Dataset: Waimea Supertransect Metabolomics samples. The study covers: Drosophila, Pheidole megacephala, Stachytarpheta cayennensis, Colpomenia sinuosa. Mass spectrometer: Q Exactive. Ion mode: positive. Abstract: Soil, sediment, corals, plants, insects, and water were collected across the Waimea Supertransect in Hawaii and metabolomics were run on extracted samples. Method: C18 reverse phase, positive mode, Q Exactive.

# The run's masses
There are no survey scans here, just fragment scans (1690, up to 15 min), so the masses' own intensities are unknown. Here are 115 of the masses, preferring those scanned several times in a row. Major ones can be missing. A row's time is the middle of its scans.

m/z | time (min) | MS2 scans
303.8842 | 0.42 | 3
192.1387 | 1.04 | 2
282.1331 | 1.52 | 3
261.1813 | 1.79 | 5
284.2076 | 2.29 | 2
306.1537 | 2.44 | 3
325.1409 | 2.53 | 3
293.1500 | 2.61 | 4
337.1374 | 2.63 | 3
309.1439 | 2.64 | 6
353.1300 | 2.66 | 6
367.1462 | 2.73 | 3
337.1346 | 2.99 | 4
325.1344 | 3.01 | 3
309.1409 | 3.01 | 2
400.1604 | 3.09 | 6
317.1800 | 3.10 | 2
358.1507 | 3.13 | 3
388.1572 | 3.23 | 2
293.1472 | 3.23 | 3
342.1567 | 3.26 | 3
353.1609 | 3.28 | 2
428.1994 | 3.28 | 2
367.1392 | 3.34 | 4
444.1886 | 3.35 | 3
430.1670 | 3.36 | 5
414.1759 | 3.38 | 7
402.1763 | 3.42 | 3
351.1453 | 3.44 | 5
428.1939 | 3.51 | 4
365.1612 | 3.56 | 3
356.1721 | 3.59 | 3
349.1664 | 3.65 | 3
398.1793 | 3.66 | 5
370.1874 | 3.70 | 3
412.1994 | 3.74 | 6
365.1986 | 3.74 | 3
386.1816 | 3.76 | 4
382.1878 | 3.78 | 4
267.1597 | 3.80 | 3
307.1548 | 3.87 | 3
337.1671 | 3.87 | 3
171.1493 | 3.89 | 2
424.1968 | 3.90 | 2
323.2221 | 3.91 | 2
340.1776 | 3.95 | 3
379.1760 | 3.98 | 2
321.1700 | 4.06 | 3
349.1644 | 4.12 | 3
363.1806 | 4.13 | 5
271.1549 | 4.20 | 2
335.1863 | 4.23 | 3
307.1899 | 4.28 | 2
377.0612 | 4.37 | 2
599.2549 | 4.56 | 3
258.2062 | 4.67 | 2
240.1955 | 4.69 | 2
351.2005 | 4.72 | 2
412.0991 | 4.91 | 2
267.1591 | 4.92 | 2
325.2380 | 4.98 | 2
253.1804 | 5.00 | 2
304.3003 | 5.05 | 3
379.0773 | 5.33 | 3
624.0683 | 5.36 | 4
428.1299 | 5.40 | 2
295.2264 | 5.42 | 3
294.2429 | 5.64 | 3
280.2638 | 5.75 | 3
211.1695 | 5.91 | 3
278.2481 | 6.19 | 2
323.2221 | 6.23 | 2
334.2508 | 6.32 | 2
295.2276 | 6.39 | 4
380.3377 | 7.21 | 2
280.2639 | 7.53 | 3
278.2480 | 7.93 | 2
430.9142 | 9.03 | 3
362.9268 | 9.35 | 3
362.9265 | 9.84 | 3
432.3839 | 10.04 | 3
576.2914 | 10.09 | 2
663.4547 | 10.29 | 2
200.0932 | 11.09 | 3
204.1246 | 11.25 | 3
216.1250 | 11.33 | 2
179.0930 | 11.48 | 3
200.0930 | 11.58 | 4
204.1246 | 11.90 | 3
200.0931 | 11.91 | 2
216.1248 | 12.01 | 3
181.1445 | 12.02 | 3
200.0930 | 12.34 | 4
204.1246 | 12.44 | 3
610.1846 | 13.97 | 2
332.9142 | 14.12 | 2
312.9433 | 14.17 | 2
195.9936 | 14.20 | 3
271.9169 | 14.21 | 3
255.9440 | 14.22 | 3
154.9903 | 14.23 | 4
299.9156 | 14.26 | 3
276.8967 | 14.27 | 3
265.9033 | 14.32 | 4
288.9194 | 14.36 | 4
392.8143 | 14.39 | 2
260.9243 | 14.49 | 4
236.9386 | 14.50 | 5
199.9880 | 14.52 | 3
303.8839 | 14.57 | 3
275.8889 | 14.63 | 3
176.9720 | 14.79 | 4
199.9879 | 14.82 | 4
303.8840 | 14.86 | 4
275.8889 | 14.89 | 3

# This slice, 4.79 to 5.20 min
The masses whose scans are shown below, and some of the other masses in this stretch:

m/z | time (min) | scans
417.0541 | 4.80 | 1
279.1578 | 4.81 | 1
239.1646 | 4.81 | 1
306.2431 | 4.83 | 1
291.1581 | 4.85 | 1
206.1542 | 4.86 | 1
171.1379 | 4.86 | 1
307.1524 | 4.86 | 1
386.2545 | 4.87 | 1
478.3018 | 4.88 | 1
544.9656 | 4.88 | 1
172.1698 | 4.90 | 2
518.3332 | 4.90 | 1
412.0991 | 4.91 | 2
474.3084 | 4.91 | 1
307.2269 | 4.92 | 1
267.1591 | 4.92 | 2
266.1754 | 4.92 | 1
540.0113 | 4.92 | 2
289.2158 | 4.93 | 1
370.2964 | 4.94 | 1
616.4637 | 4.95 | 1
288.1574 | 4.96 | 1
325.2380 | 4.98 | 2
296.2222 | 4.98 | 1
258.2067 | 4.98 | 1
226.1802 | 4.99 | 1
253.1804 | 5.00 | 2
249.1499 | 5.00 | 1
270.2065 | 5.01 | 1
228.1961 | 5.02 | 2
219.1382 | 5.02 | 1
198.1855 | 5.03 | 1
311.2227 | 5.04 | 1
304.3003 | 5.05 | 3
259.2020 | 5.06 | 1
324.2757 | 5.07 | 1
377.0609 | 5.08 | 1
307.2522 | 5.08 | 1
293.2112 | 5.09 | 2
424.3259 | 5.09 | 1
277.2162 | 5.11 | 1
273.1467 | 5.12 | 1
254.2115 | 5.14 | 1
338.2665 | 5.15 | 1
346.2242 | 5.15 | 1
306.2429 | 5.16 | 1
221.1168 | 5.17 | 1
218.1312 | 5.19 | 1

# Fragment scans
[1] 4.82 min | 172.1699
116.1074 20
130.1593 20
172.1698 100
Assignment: Ion C10H22NO+, likely [M+H]+ of C10H21NO; structure open. Confidence 0.98. Likely class: Carboxylic acids and derivatives.
Annotated peaks:
  116.1074 = C6H14NO+ loss of C4H8
  130.1593 = C8H20N+ loss of C2H2O
  172.1698 = precursor
Ranked candidates for C10H21NO [M+H]+:
  N,N-Dibutylacetamide, CCCCN(CCCC)C(C)=O (17%)
  not listed (83%)

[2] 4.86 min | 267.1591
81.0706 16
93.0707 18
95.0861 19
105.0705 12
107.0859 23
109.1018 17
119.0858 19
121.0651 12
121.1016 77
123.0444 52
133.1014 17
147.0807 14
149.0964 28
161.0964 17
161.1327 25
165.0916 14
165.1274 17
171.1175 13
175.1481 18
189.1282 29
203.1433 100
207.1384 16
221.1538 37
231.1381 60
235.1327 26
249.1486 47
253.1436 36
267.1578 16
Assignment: Ion formula C15H23O4+; adduct and structure open. Confidence 1.00.
Annotated peaks:
  81.0706 = C6H9+
  93.0707 = C7H9+
  95.0861 = C7H11+
  105.0705 = C8H9+
  107.0859 = C8H11+
  109.1018 = C8H13+
  119.0858 = C9H11+
  121.0651 = C8H9O+
  121.1016 = C9H13+
  123.0444 = C7H7O2+
  133.1014 = C10H13+
  147.0807 = C10H11O+
  149.0964 = C10H13O+
  161.0964 = C11H13O+
  161.1327 = C12H17+
  165.0916 = C10H13O2+
  165.1274 = C11H17O+
  171.1175 = C13H15+
  175.1481 = C13H19+ loss of C2H4O4
  189.1282 = C13H17O+ loss of C2H6O3
  203.1433 = C14H19O+ loss of CH2O2 + H2O
  207.1384 = C13H19O2+ loss of C2H4O2
  221.1538 = C14H21O2+ loss of CH2O2
  231.1381 = C15H19O2+ loss of 2 H2O
  249.1486 = C15H21O3+ loss of H2O
  253.1436 = C14H21O4+ loss of CH2
  267.1578 = precursor

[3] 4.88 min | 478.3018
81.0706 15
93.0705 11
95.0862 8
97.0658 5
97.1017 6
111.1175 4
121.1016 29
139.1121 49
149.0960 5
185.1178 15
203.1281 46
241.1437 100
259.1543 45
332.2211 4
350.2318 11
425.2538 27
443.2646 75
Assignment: Best ion formula, uncertain: C23H44NO9+.
Annotated peaks:
  81.0706 = C6H9+
  93.0705 = C7H9+
  95.0862 = C7H11+
  97.0658 = C6H9O+
  97.1017 = C7H13+
  111.1175 = C8H15+
  121.1016 = C9H13+
  139.1121 = C9H15O+
  149.0960 = C10H13O+
  185.1178 = C10H17O3+
  203.1281 = C10H19O4+
  241.1437 = C13H21O4+
  259.1543 = C13H23O5+
  425.2538 = C23H37O7+ loss of 2 H2O + NH3
  443.2646 = C23H39O8+ loss of H2O + NH3

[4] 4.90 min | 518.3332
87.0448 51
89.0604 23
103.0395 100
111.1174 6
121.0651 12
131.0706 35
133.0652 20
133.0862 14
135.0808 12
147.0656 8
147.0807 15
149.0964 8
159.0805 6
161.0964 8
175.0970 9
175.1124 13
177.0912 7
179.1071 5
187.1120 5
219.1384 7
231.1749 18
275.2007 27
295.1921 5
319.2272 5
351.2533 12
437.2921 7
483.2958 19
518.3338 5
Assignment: Ion C26H48NO9+, likely [M+NH4]+ of C26H44O9; structure open. Confidence 0.96.
Annotated peaks:
  87.0448 = C4H7O2+
  89.0604 = C4H9O2+
  103.0395 = C4H7O3+
  111.1174 = C8H15+
  121.0651 = C8H9O+
  131.0706 = C6H11O3+
  133.0652 = C9H9O+
  133.0862 = C6H13O3+
  135.0808 = C9H11O+
  147.0656 = C6H11O4+
  147.0807 = C10H11O+
  149.0964 = C10H13O+
  159.0805 = C11H11O+
  161.0964 = C11H13O+
  175.0970 = C8H15O4+
  175.1124 = C12H15O+
  177.0912 = C11H13O2+
  179.1071 = C11H15O2+
  187.1120 = C13H15O+
  219.1384 = C14H19O2+
  231.1749 = C16H23O+
  275.2007 = C18H27O2+
  295.1921 = C17H27O4+
  351.2533 = C21H35O4+
  437.2921 = C25H41O6+
  483.2958 = C26H43O8+ loss of H2O + NH3
  518.3338 = precursor

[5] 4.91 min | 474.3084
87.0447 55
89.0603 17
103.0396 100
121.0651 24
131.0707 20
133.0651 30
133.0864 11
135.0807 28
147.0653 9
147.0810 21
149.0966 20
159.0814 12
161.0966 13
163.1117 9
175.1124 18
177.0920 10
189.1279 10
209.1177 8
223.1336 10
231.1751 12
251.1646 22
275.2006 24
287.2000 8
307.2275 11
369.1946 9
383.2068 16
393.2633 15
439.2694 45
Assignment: Ion C24H44NO8+, likely [M+NH4]+ of C24H40O8; structure open. Confidence 0.87.
Annotated peaks:
  87.0447 = C4H7O2+
  89.0603 = C4H9O2+
  103.0396 = C4H7O3+
  121.0651 = C8H9O+
  131.0707 = C6H11O3+
  133.0651 = C9H9O+
  133.0864 = C6H13O3+
  135.0807 = C9H11O+
  147.0653 = C6H11O4+
  147.0810 = C10H11O+
  149.0966 = C10H13O+
  159.0814 = C11H11O+
  161.0966 = C11H13O+
  163.1117 = C11H15O+
  175.1124 = C12H15O+
  177.0920 = C11H13O2+
  189.1279 = C13H17O+
  209.1177 = C12H17O3+
  223.1336 = C13H19O3+
  231.1751 = C16H23O+
  251.1646 = C15H23O3+
  307.2275 = C19H31O3+
  439.2694 = C24H39O7+ loss of H2O + NH3

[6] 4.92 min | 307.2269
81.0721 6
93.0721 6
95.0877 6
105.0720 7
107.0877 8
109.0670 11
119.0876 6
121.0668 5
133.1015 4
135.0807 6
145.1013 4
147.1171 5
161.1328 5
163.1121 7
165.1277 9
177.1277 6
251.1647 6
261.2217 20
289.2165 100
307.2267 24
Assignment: Ion formula C19H31O3+; adduct and structure open. Confidence 1.00.
Annotated peaks:
  133.1015 = C10H13+
  135.0807 = C9H11O+
  145.1013 = C11H13+
  147.1171 = C11H15+
  161.1328 = C12H17+
  163.1121 = C11H15O+
  165.1277 = C11H17O+
  177.1277 = C12H17O+
  251.1647 = C15H23O3+ loss of C4H8
  261.2217 = C18H29O+ loss of CH2O2
  289.2165 = C19H29O2+ loss of H2O
  307.2267 = precursor

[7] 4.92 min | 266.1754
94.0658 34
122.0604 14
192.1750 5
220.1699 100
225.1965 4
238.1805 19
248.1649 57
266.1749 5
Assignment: Ion C15H24NO3+, likely [M+H]+ of C15H23NO3; structure open. Confidence 0.99.
Annotated peaks:
  94.0658 = C6H8N+
  122.0604 = C7H8NO+
  192.1750 = C13H22N+ loss of C2H2O3
  220.1699 = C14H22NO+ loss of CH2O2
  238.1805 = C14H24NO2+ loss of CO
  248.1649 = C15H22NO2+ loss of H2O
  266.1749 = precursor

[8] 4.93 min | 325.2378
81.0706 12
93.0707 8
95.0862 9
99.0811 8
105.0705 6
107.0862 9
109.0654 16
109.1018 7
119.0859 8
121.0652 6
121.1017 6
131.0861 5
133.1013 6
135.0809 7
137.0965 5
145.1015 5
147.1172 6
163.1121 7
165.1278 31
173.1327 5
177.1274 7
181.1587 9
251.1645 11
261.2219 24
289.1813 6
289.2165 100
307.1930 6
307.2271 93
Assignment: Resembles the [M+H]+ spectrum of FA 18:2;O (m/z 297.2424); the precursor differs by +CO. So [M+H]+ of C19H32O4. The link is tentative.
Annotated peaks:
  81.0706 = C6H9+
  93.0707 = C7H9+
  95.0862 = C7H11+
  99.0811 = C6H11O+
  105.0705 = C8H9+
  107.0862 = C8H11+
  109.0654 = C7H9O+
  109.1018 = C8H13+
  119.0859 = C9H11+
  121.0652 = C8H9O+
  121.1017 = C9H13+
  131.0861 = C10H11+
  133.1013 = C10H13+
  135.0809 = C9H11O+
  137.0965 = C9H13O+
  145.1015 = C11H13+
  147.1172 = C11H15+
  163.1121 = C11H15O+
  165.1278 = C11H17O+
  173.1327 = C13H17+
  177.1274 = C12H17O+
  181.1587 = C12H21O+
  251.1645 = C15H23O3+ loss of C4H10O
  261.2219 = C18H29O+ loss of CH2O2 + H2O
  289.2165 = C19H29O2+ loss of 2 H2O
  307.2271 = C19H31O3+ loss of H2O

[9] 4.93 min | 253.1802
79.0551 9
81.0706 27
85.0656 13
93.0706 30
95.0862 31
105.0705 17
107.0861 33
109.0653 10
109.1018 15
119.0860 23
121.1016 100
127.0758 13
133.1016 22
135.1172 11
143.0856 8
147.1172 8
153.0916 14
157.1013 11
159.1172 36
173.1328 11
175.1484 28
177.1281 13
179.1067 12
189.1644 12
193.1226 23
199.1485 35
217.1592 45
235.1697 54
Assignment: Ion formula C15H25O3+; adduct and structure open. Confidence 1.00.
Annotated peaks:
  79.0551 = C6H7+
  81.0706 = C6H9+
  85.0656 = C5H9O+
  93.0706 = C7H9+
  95.0862 = C7H11+
  105.0705 = C8H9+
  107.0861 = C8H11+
  109.0653 = C7H9O+
  109.1018 = C8H13+
  119.0860 = C9H11+
  121.1016 = C9H13+
  127.0758 = C7H11O2+
  133.1016 = C10H13+
  135.1172 = C10H15+
  147.1172 = C11H15+
  153.0916 = C9H13O2+
  157.1013 = C12H13+
  159.1172 = C12H15+
  173.1328 = C13H17+
  175.1484 = C13H19+ loss of C2H6O3
  177.1281 = C12H17O+ loss of C3H8O2
  179.1067 = C11H15O2+ loss of C4H10O
  189.1644 = C14H21+ loss of CH2O2 + H2O
  193.1226 = C12H17O2+ loss of C3H8O
  199.1485 = C15H19+ loss of 3 H2O
  217.1592 = C15H21O+ loss of 2 H2O
  235.1697 = C15H23O2+ loss of H2O

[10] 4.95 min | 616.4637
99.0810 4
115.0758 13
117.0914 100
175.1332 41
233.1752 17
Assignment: [M+NH4]+ of C30H62O11: PPG (10), CC(O)COC(C)COC(C)COC(C)COC(C)COC(C)COC(C)COC(C)COC(C)COC(C)CO, or an isomer much like it. Confidence 0.95. Likely class: Organooxygen compounds.
Annotated peaks:
  99.0810 = C6H11O+
  115.0758 = C6H11O2+
  117.0914 = C6H13O2+
  175.1332 = C9H19O3+
  233.1752 = C12H25O4+
Ranked candidates for C30H62O11 [M+NH4]+:
  PPG (10), CC(O)COC(C)COC(C)COC(C)COC(C)COC(C)COC(C)COC(C)COC(C)COC(C)CO (42%)
  CC(O)COC(C)COC(C)COC(C)COC(C)COCC(C)OCC(C)OCC(C)OCC(C)OCC(C)O (10%)
  not listed (48%)

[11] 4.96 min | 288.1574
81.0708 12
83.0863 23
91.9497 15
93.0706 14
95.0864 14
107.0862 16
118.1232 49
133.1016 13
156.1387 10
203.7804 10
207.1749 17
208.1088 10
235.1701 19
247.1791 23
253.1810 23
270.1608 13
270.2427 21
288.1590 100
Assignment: Comes out with scan 7, and the two masses fit one molecule, C15H23NO3, as [M+H]+ there and [M+Na]+ here. That would make the ion C15H23NNaO3+.
Annotated peaks:
  81.0708 = C6H9+
  83.0863 = C6H11+
  93.0706 = C7H9+
  95.0864 = C7H11+
  107.0862 = C8H11+
  118.1232 = C6H16NO+
  133.1016 = C10H13+
  156.1387 = C9H18NO+
  207.1749 = C14H23O+ loss of CNNaO2
  235.1701 = C15H23O2+ loss of NNaO
  288.1590 = precursor

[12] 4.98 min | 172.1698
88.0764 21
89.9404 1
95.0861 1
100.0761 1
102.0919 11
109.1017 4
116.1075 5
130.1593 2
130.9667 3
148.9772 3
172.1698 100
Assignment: Ion C10H22NO+, likely [M+H]+ of C10H21NO; structure open. Confidence 0.98.
Annotated peaks:
  88.0764 = C4H10NO+ loss of C6H12
  95.0861 = C7H11+
  100.0761 = C5H10NO+ loss of C5H12
  102.0919 = C5H12NO+ loss of C5H10
  109.1017 = C8H13+
  116.1075 = C6H14NO+ loss of C4H8
  130.1593 = C8H20N+ loss of C2H2O
  172.1698 = precursor
Ranked candidates for C10H21NO [M+H]+:
  Decanamide, CCCCCCCCCC(N)=O (12%)
  N,N-Dimethyloctanamide, CCCCCCCC(=O)N(C)C (7%)
  not listed (81%)

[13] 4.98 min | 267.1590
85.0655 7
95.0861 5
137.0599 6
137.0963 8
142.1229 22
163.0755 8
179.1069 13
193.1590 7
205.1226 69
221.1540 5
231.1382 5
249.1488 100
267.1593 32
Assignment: Ion formula C15H23O4+; adduct and structure open. Confidence 1.00.
Annotated peaks:
  85.0655 = C5H9O+
  95.0861 = C7H11+
  137.0599 = C8H9O2+
  137.0963 = C9H13O+
  163.0755 = C10H11O2+
  179.1069 = C11H15O2+ loss of C4H8O2
  193.1590 = C13H21O+ loss of C2H2O3
  205.1226 = C13H17O2+ loss of C2H6O2
  221.1540 = C14H21O2+ loss of CH2O2
  231.1382 = C15H19O2+ loss of 2 H2O
  249.1488 = C15H21O3+ loss of H2O
  267.1593 = precursor

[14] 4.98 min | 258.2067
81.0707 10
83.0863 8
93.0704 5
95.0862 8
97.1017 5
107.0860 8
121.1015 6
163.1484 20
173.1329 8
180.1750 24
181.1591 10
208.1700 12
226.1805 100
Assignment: Ion formula C14H28NO3+; adduct and structure open. Confidence 1.00. Likely class: Fatty Acyls.
Annotated peaks:
  81.0707 = C6H9+
  83.0863 = C6H11+
  93.0704 = C7H9+
  95.0862 = C7H11+
  97.1017 = C7H13+
  107.0860 = C8H11+
  121.1015 = C9H13+
  163.1484 = C12H19+
  173.1329 = C13H17+
  180.1750 = C12H22N+ loss of C2H6O3
  181.1591 = C12H21O+ loss of C2H7NO2
  208.1700 = C13H22NO+
  226.1805 = C13H24NO2+ loss of CH4O

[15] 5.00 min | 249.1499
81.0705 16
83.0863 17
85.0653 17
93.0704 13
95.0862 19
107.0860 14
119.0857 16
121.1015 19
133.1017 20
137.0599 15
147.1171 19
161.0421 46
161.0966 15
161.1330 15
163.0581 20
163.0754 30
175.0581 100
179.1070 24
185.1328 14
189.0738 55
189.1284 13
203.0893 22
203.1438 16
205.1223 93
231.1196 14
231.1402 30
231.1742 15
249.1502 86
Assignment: Ion formula C15H21O3+; adduct and structure open. Confidence 1.00.
Annotated peaks:
  81.0705 = C6H9+
  83.0863 = C6H11+
  85.0653 = C5H9O+
  93.0704 = C7H9+
  95.0862 = C7H11+
  107.0860 = C8H11+
  119.0857 = C9H11+
  121.1015 = C9H13+
  133.1017 = C10H13+
  137.0599 = C8H9O2+
  147.1171 = C11H15+
  161.0966 = C11H13O+ loss of C4H8O2
  161.1330 = C12H17+ loss of C3H4O3
  163.0754 = C10H11O2+ loss of C5H10O
  179.1070 = C11H15O2+ loss of C4H6O
  185.1328 = C14H17+ loss of CH2O2 + H2O
  189.1284 = C13H17O+ loss of C2H4O2
  203.1438 = C14H19O+ loss of CH2O2
  205.1223 = C13H17O2+ loss of C2H4O
  249.1502 = precursor

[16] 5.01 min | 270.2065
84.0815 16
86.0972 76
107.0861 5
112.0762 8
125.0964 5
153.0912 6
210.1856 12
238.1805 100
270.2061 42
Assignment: Ion C15H28NO3+, likely [M+H]+ of C15H27NO3; structure open. Confidence 0.94. Likely class: Fatty Acyls.
Annotated peaks:
  84.0815 = C5H10N+
  86.0972 = C5H12N+
  107.0861 = C8H11+
  112.0762 = C6H10NO+
  125.0964 = C8H13O+
  153.0912 = C9H13O2+
  210.1856 = C13H24NO+ loss of C2H4O2
  238.1805 = C14H24NO2+ loss of CH4O
  270.2061 = precursor
Ranked candidates for C15H27NO3 [M+H]+:
  10-oxo-10-piperidin-1-yldecanoic acid, O=C(O)CCCCCCCCC(=O)N1CCCCC1 (in silico) (10%)
  not listed (90%)

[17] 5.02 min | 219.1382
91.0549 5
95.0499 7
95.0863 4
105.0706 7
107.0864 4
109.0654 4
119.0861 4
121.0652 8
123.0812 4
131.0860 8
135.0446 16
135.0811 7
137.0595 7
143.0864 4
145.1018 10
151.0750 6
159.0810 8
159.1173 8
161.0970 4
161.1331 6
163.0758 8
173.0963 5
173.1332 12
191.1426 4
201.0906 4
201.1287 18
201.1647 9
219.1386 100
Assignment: Ion formula C14H19O2+; adduct and structure open. Confidence 0.99.
Annotated peaks:
  91.0549 = C7H7+
  95.0499 = C6H7O+
  95.0863 = C7H11+
  105.0706 = C8H9+
  107.0864 = C8H11+
  109.0654 = C7H9O+
  119.0861 = C9H11+
  121.0652 = C8H9O+ loss of C6H10O
  123.0812 = C8H11O+ loss of C6H8O
  131.0860 = C10H11+ loss of C4H8O2
  135.0446 = C8H7O2+ loss of C6H12
  135.0811 = C9H11O+ loss of C5H8O
  137.0595 = C8H9O2+ loss of C6H10
  143.0864 = C11H11+ loss of C3H8O2
  145.1018 = C11H13+ loss of C3H6O2
  151.0750 = C9H11O2+ loss of C5H8
  159.0810 = C11H11O+ loss of C3H8O
  159.1173 = C12H15+ loss of C2H4O2
  161.0970 = C11H13O+ loss of C3H6O
  161.1331 = C12H17+ loss of C2H2O2
  163.0758 = C10H11O2+ loss of C4H8
  173.0963 = C12H13O+ loss of C2H6O
  173.1332 = C13H17+ loss of CH2O2
  201.1287 = C14H17O+ loss of H2O
  219.1386 = precursor
Ranked candidates for C14H18O2 [M+H]+:
  C=C1CCCC2(C)C1Cc1occc1C2O (5%)
  C=C1CCCC2CC3OC(=O)C(=C)C3CC12 (4%)
  C=C(C)C1CCC2(C=O)C=CC(=O)CC2C1 (4%)
  C=C1CCCC2(C)C1Cc1ccoc1C2O (4%)
  C=C1CC2(CC(C(=C)C)CC=C2C)OC1=O (3%)
  not listed (80%)

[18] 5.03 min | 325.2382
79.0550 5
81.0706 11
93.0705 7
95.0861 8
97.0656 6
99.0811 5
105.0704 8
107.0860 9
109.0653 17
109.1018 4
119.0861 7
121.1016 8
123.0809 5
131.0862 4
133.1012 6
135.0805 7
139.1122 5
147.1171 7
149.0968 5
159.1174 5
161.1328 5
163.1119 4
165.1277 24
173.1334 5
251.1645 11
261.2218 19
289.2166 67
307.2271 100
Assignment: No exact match. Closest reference: FA 18:2;O ([M+H]+ 297.2424), shifted by +27.9949 (+CO). Likely C19H32O4, observed as [M+H]+. The scaffold is a hypothesis.
Annotated peaks:
  79.0550 = C6H7+
  81.0706 = C6H9+
  93.0705 = C7H9+
  95.0861 = C7H11+
  99.0811 = C6H11O+
  105.0704 = C8H9+
  107.0860 = C8H11+
  109.0653 = C7H9O+
  109.1018 = C8H13+
  119.0861 = C9H11+
  121.1016 = C9H13+
  123.0809 = C8H11O+
  131.0862 = C10H11+
  133.1012 = C10H13+
  135.0805 = C9H11O+
  139.1122 = C9H15O+
  147.1171 = C11H15+
  149.0968 = C10H13O+
  159.1174 = C12H15+
  161.1328 = C12H17+
  163.1119 = C11H15O+
  165.1277 = C11H17O+
  173.1334 = C13H17+
  251.1645 = C15H23O3+ loss of C4H10O
  261.2218 = C18H29O+ loss of CH2O2 + H2O
  289.2166 = C19H29O2+ loss of 2 H2O
  307.2271 = C19H31O3+ loss of H2O

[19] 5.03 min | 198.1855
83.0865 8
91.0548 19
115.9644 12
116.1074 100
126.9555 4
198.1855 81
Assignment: Ion C12H24NO+, likely [M+H]+ of C12H23NO; structure open. Confidence 0.98.
Annotated peaks:
  83.0865 = C6H11+
  91.0548 = C7H7+
  116.1074 = C6H14NO+ loss of C6H10
  198.1855 = precursor
Ranked candidates for C12H23NO [M+H]+:
  N-cyclohexylhexanamide, CCCCCC(=O)NC1CCCCC1 (25%)
  not listed (75%)

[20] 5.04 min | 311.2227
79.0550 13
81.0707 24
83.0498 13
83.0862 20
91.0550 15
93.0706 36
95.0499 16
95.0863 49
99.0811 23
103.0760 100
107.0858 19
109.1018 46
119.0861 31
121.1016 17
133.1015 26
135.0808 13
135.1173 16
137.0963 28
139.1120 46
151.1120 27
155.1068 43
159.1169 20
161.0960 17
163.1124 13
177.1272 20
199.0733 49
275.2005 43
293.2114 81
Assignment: Ion formula C18H31O4+; adduct and structure open. Confidence 0.99.
Annotated peaks:
  79.0550 = C6H7+
  81.0707 = C6H9+
  83.0498 = C5H7O+
  83.0862 = C6H11+
  91.0550 = C7H7+
  93.0706 = C7H9+
  95.0499 = C6H7O+
  95.0863 = C7H11+
  99.0811 = C6H11O+
  103.0760 = C5H11O2+
  107.0858 = C8H11+
  109.1018 = C8H13+
  119.0861 = C9H11+
  121.1016 = C9H13+
  133.1015 = C10H13+
  135.0808 = C9H11O+
  135.1173 = C10H15+
  137.0963 = C9H13O+
  139.1120 = C9H15O+
  151.1120 = C10H15O+
  155.1068 = C9H15O2+
  159.1169 = C12H15+
  161.0960 = C11H13O+
  163.1124 = C11H15O+
  177.1272 = C12H17O+
  275.2005 = C18H27O2+ loss of 2 H2O
  293.2114 = C18H29O3+ loss of H2O

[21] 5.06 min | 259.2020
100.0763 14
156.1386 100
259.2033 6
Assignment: Ion C13H27N2O3+, likely [M+H]+ of C13H26N2O3; structure open. Confidence 0.96. Likely class: Carboxylic acids and derivatives.
Annotated peaks:
  100.0763 = C5H10NO+
  156.1386 = C9H18NO+
  259.2033 = precursor

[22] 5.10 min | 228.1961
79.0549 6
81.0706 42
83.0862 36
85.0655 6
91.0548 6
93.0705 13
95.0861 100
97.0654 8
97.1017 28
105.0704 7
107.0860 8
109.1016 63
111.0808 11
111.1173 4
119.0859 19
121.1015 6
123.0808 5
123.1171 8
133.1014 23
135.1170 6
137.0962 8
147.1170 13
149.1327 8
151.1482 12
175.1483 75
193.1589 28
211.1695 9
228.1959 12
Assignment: Ion formula C13H26NO2+; adduct and structure open. Confidence 1.00. Likely class: Fatty Acyls.
Annotated peaks:
  79.0549 = C6H7+
  81.0706 = C6H9+
  83.0862 = C6H11+
  85.0655 = C5H9O+
  91.0548 = C7H7+
  93.0705 = C7H9+
  95.0861 = C7H11+
  97.0654 = C6H9O+
  97.1017 = C7H13+
  105.0704 = C8H9+
  107.0860 = C8H11+
  109.1016 = C8H13+
  111.0808 = C7H11O+
  111.1173 = C8H15+
  119.0859 = C9H11+
  121.1015 = C9H13+
  123.0808 = C8H11O+
  123.1171 = C9H15+
  133.1014 = C10H13+
  135.1170 = C10H15+
  147.1170 = C11H15+
  149.1327 = C11H17+
  151.1482 = C11H19+ loss of C2H7NO2
  175.1483 = C13H19+ loss of 2 H2O + NH3
  193.1589 = C13H21O+ loss of H2O + NH3
  211.1695 = C13H23O2+ loss of NH3
  228.1959 = precursor

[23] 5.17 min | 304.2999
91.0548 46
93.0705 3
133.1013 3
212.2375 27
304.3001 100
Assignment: [M]+ of C21H38N: Benzododecinium, CCCCCCCCCCCC[N+](C)(C)Cc1ccccc1, or an isomer much like it. Confidence 0.95. Likely class: Benzene and substituted derivatives.
Annotated peaks:
  91.0548 = C7H7+
  93.0705 = C7H9+
  133.1013 = C10H13+
  212.2375 = C14H30N+ loss of C7H8
  304.3001 = precursor

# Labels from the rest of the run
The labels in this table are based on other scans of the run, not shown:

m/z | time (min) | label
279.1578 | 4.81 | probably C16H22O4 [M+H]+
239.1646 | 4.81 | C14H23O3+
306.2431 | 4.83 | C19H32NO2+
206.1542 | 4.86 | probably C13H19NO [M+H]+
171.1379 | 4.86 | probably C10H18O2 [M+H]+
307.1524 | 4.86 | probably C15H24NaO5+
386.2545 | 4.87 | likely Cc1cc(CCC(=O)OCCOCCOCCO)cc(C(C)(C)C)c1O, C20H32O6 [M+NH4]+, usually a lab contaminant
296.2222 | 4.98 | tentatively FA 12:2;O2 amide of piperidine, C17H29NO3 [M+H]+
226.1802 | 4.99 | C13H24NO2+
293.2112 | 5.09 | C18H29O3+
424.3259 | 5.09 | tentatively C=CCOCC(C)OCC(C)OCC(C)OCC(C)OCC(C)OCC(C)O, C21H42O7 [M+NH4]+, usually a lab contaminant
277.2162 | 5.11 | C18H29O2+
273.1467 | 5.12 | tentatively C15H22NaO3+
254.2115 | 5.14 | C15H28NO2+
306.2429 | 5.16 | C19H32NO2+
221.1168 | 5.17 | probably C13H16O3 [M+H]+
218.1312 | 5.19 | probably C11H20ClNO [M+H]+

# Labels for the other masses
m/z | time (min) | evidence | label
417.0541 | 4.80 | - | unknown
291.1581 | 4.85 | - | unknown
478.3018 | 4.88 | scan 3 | tentatively C23H44NO9+
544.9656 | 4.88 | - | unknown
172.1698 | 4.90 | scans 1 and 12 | probably C10H21NO [M+H]+
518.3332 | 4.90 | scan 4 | probably C26H44O9 [M+NH4]+
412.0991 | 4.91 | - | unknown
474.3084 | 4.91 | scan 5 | probably C24H40O8 [M+NH4]+
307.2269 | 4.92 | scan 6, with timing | probably [M+H-H2O]+ of the molecule that gives 325.2380 (C19H32O4)
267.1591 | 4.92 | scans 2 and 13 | C15H23O4+
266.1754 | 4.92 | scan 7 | probably C15H23NO3 [M+H]+
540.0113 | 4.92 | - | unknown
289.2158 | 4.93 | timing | probably [M+H-2H2O]+ of the molecule that gives 325.2380 (C19H32O4)
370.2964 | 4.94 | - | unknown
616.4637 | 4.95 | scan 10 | PPG (10) or an isomer, C30H62O11 [M+NH4]+, usually a lab contaminant
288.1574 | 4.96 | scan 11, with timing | probably [M+Na]+ of the molecule that gives 266.1754 (C15H23NO3)
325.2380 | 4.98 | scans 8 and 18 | probably C19H32O4 [M+H]+
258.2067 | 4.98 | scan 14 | C14H28NO3+
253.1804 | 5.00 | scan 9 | C15H25O3+
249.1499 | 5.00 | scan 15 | C15H21O3+
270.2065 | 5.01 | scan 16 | probably C15H27NO3 [M+H]+
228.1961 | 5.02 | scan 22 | C13H26NO2+
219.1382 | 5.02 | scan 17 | C14H19O2+
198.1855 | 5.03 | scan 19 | probably C12H23NO [M+H]+
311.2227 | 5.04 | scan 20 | C18H31O4+
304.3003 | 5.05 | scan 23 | Benzododecinium or an isomer, C21H38N [M]+, usually a lab contaminant
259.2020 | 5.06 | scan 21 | probably C13H26N2O3 [M+H]+
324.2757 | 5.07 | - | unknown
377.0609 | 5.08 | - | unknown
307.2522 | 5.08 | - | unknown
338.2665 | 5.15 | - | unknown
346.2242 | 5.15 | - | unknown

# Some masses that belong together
- At 4.92 min, 2 masses probably come from one molecule, C15H23NO3: 266.1754 [M+H]+ and 288.1574 [M+Na]+.
- At 4.98 min, 3 masses probably come from one molecule, C19H32O4: 325.2380 [M+H]+, 307.2269 [M+H-H2O]+ and 289.2158 [M+H-2H2O]+.